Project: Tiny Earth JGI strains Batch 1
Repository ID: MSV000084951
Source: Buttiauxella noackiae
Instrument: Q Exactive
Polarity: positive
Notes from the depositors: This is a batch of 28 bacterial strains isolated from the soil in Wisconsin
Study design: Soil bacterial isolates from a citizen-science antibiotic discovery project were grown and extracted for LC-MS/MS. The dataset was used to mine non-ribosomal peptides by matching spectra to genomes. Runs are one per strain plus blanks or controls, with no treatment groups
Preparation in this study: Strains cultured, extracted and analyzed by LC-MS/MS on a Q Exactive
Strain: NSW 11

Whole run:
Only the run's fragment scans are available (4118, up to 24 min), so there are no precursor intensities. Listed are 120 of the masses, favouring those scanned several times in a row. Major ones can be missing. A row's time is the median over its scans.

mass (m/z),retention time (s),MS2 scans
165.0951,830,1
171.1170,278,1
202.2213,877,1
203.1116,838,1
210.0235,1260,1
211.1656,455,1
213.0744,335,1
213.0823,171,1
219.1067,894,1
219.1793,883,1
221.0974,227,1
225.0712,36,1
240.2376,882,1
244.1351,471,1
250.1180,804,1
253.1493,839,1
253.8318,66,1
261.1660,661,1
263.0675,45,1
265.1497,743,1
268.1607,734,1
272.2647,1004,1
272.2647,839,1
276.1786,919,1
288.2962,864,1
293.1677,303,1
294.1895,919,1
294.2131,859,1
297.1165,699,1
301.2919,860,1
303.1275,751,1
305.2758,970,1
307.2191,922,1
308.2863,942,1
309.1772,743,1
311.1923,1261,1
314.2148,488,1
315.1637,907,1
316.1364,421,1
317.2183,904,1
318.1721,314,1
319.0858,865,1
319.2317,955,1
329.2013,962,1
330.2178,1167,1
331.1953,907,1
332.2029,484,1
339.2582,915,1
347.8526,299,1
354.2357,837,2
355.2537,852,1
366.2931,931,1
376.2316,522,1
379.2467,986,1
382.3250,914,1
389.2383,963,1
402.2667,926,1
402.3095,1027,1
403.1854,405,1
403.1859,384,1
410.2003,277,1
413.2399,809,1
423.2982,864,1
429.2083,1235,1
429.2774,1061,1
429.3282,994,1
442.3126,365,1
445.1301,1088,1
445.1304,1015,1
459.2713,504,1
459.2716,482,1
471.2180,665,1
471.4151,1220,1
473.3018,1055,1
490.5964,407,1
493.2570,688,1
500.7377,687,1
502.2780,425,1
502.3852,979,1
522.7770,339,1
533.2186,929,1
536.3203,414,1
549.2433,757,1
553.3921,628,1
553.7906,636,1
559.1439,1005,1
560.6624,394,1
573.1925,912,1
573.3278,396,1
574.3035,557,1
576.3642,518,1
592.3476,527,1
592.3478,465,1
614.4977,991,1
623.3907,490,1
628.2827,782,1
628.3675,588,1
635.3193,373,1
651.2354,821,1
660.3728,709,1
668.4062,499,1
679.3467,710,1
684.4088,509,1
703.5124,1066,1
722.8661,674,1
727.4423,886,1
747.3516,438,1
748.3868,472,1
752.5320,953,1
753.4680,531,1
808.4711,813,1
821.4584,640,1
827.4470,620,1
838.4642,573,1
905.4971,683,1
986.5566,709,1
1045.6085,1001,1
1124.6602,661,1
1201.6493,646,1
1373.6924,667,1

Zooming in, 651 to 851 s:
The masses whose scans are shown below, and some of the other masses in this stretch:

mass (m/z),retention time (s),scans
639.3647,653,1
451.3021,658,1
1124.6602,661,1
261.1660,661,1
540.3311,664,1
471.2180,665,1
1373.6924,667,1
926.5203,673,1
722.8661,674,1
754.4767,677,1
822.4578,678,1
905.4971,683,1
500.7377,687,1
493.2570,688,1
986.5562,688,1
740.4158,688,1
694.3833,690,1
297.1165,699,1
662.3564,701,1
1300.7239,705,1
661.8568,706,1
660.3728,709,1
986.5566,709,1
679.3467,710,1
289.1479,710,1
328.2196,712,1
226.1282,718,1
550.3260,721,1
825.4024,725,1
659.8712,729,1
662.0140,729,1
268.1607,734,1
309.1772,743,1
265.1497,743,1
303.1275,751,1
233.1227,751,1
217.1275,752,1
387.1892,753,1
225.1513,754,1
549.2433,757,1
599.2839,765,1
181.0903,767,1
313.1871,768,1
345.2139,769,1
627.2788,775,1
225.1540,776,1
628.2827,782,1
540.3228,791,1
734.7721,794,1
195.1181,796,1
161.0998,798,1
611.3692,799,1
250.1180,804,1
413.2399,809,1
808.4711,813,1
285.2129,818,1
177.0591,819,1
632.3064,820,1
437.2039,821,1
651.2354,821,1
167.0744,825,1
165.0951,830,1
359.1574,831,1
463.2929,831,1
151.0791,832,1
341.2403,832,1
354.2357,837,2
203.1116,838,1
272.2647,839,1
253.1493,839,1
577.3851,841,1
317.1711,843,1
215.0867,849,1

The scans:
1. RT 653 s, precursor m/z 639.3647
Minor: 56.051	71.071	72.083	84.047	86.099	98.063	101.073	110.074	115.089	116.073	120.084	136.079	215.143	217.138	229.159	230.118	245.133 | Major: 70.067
Ion formula probably C30H49N6O9+. The selected precursor is its M+2 isotope peak.

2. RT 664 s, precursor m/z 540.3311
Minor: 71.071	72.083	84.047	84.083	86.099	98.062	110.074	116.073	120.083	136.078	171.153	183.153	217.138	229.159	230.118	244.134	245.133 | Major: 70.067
Ion formula probably C28H42N7O4+. Some main peaks are unassigned, so the spectrum may be mixed.

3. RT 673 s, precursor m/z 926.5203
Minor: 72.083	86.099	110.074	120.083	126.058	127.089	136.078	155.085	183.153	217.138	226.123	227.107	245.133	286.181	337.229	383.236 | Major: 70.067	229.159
Ion formula probably C42H72N9O14+. Another ion of the same compound would help confirm this. Some main peaks are unassigned, so the spectrum may be mixed.

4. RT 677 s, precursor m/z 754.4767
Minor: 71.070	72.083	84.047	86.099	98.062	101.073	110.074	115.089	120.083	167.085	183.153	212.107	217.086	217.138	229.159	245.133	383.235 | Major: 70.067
Ion formula probably C41H64N5O8+. Some main peaks are unassigned, so the spectrum may be mixed.

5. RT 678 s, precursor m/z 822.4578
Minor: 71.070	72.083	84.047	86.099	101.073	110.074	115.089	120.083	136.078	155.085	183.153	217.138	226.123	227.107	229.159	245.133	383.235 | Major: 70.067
Ion formula probably C46H60N7O7+. Some main peaks are unassigned, so the spectrum may be mixed.

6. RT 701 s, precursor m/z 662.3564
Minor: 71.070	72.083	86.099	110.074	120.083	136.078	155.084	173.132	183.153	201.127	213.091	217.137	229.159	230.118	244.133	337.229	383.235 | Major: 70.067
Ion formula probably C36H48N5O7+. Some main peaks are unassigned, so the spectrum may be mixed.

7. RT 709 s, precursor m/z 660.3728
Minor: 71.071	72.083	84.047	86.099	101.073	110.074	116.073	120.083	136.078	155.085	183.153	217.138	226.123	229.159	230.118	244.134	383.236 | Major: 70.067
Ion formula probably C32H50N7O8+. This spectrum alone may not be enough to confirm it. Some main peaks are unassigned, so the spectrum may be mixed.

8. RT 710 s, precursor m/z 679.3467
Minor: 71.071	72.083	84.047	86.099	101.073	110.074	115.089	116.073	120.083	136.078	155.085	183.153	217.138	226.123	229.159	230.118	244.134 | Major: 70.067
Ion C35H47N6O8+, likely [M+H]+ of C35H46N6O8; structure open. Some main peaks are unassigned, so the spectrum may be mixed.

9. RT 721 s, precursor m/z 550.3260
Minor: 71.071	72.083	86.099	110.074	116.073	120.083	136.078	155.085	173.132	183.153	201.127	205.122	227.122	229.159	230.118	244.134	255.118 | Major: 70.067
Ion formula probably C27H44N5O7+. This spectrum alone may not be enough to confirm it. Some main peaks are unassigned, so the spectrum may be mixed.

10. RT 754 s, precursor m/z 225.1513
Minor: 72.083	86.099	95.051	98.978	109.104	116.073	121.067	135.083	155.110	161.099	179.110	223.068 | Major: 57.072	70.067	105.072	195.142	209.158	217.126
Precursor loses CH2O to 195.142, C2H6O to 179.110. No confident formula. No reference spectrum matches.

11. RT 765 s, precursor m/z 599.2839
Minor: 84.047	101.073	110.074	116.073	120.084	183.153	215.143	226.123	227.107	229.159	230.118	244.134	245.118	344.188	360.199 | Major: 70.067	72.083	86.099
Ion formula probably C29H39N6O8+. Some main peaks are unassigned, so the spectrum may be mixed.

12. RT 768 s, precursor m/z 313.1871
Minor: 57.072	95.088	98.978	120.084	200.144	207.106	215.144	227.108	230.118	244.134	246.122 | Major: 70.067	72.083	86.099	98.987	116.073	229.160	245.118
Ion formula probably C13H29O8+. This spectrum alone may not be enough to confirm it. Some main peaks are unassigned, so the spectrum may be mixed.

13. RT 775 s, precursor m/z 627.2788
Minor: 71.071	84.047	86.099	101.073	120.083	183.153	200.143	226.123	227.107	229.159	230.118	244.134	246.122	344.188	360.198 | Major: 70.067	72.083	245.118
Ion formula probably C30H39N6O9+. Some main peaks are unassigned, so the spectrum may be mixed.

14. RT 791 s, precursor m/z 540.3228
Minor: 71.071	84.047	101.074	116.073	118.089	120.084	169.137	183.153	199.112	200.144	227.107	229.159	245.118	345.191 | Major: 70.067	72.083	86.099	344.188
Ion formula probably C26H46N5O5S+. Some main peaks are unassigned, so the spectrum may be mixed.

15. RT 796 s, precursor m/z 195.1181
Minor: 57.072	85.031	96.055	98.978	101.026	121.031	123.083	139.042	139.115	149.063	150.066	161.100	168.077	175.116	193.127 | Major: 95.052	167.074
Ion formula probably C15H15+. Possibly formed in the source. Some main peaks are unassigned, so the spectrum may be mixed.

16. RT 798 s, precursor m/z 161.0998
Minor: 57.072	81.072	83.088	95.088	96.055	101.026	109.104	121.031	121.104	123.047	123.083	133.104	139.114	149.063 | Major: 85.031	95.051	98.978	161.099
Ion formula probably C8H17OS+. Some main peaks are unassigned, so the spectrum may be mixed.

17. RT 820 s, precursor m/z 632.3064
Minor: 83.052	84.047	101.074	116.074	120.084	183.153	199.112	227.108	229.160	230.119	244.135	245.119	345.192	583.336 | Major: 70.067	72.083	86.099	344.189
Ion formula probably C26H46N7O9S+. This spectrum alone may not be enough to confirm it. Some main peaks are unassigned, so the spectrum may be mixed.

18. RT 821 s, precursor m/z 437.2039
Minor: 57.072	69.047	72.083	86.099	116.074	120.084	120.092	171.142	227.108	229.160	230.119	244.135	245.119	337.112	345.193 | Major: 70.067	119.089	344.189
Ion formula probably C20H29N4O7+. This spectrum alone may not be enough to confirm it. Some main peaks are unassigned, so the spectrum may be mixed.

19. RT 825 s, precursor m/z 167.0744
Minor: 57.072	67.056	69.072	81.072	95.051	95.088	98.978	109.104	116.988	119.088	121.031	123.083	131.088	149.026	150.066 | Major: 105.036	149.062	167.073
Ion formula probably C6H15O3S+. This spectrum alone may not be enough to confirm it.

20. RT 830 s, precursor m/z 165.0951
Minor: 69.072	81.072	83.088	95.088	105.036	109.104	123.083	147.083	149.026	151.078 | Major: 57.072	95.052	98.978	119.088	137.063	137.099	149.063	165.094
Ion formula probably C7H17O2S+. This spectrum alone may not be enough to confirm it.

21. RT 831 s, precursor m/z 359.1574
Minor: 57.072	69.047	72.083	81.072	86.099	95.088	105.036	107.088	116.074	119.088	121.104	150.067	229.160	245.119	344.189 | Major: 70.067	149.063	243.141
Ion formula probably C14H23N4O7+. This spectrum alone may not be enough to confirm it. Some main peaks are unassigned, so the spectrum may be mixed.

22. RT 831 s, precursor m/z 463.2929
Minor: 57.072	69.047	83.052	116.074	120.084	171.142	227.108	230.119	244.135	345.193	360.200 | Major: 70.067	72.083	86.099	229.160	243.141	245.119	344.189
Ion formula probably C24H39N4O5+. Some main peaks are unassigned, so the spectrum may be mixed.

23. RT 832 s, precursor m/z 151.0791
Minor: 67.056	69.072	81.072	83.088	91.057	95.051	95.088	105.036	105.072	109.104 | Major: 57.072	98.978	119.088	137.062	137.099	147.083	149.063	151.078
Ion formula probably C6H15O2S+. This spectrum alone may not be enough to confirm it. Some main peaks are unassigned, so the spectrum may be mixed.

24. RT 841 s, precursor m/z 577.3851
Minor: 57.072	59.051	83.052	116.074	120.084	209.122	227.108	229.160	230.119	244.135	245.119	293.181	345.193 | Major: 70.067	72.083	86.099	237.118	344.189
Ion formula probably C32H53N2O7+. This spectrum alone may not be enough to confirm it. Some main peaks are unassigned, so the spectrum may be mixed.

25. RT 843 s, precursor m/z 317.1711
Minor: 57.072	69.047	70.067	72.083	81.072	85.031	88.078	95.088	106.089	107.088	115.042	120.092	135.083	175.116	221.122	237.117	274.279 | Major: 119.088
Ion formula probably C14H25N2O6+. This spectrum alone may not be enough to confirm it. Some main peaks are unassigned, so the spectrum may be mixed.

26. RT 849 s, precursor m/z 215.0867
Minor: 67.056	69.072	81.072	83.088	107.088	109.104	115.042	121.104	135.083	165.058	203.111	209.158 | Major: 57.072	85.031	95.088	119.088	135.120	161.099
Precursor loses HPO3 to 135.120. No confident formula. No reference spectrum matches.

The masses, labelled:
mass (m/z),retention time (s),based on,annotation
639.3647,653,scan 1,perhaps an isotope peak of C30H49N6O9+
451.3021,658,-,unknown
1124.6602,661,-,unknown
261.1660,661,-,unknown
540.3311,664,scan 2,tentatively C28H42N7O4+ (the spectrum may be mixed)
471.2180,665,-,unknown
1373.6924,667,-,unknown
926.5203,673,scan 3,tentatively C42H72N9O14+ (the spectrum may be mixed)
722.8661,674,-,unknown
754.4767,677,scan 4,tentatively C41H64N5O8+ (the spectrum may be mixed)
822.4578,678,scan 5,tentatively C46H60N7O7+ (the spectrum may be mixed)
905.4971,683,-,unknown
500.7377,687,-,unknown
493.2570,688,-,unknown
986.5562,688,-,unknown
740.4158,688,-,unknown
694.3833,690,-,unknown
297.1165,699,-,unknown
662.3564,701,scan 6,tentatively C36H48N5O7+ (the spectrum may be mixed)
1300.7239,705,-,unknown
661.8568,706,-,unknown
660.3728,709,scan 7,tentatively C32H50N7O8+ (the spectrum may be mixed)
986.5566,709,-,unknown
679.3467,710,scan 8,probably C35H46N6O8 [M+H]+ (the spectrum may be mixed)
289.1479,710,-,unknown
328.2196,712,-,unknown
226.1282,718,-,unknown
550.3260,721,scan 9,tentatively C27H44N5O7+ (the spectrum may be mixed)
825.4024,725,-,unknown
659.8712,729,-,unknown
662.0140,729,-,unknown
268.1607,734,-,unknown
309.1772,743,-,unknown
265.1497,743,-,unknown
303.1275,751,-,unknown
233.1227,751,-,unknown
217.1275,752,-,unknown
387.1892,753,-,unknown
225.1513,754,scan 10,unknown
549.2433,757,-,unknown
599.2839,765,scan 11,tentatively C29H39N6O8+ (the spectrum may be mixed)
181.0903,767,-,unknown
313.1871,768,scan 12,tentatively C13H29O8+ (the spectrum may be mixed)
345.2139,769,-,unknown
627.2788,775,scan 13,tentatively C30H39N6O9+ (the spectrum may be mixed)
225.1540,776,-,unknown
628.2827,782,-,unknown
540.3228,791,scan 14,tentatively C26H46N5O5S+ (the spectrum may be mixed)
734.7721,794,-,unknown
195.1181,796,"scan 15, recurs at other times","tentatively C15H15+ (the spectrum may be mixed) (perhaps background, or a peak's tail)"
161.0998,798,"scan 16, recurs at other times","tentatively C8H17OS+ (the spectrum may be mixed) (perhaps background, or a peak's tail)"
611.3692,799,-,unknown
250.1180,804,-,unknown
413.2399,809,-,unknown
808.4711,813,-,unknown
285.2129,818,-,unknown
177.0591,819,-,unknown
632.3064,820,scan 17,tentatively C26H46N7O9S+ (the spectrum may be mixed)
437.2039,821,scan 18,tentatively C20H29N4O7+ (the spectrum may be mixed)
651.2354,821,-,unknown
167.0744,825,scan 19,tentatively C6H15O3S+
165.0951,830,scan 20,tentatively C7H17O2S+
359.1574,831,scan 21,tentatively C14H23N4O7+ (the spectrum may be mixed)
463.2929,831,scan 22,tentatively C24H39N4O5+ (the spectrum may be mixed)
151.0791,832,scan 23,tentatively C6H15O2S+ (the spectrum may be mixed)
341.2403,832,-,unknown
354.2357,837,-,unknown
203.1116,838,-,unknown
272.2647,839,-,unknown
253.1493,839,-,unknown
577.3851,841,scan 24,tentatively C32H53N2O7+ (the spectrum may be mixed)
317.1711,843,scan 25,tentatively C14H25N2O6+ (the spectrum may be mixed)
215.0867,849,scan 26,unknown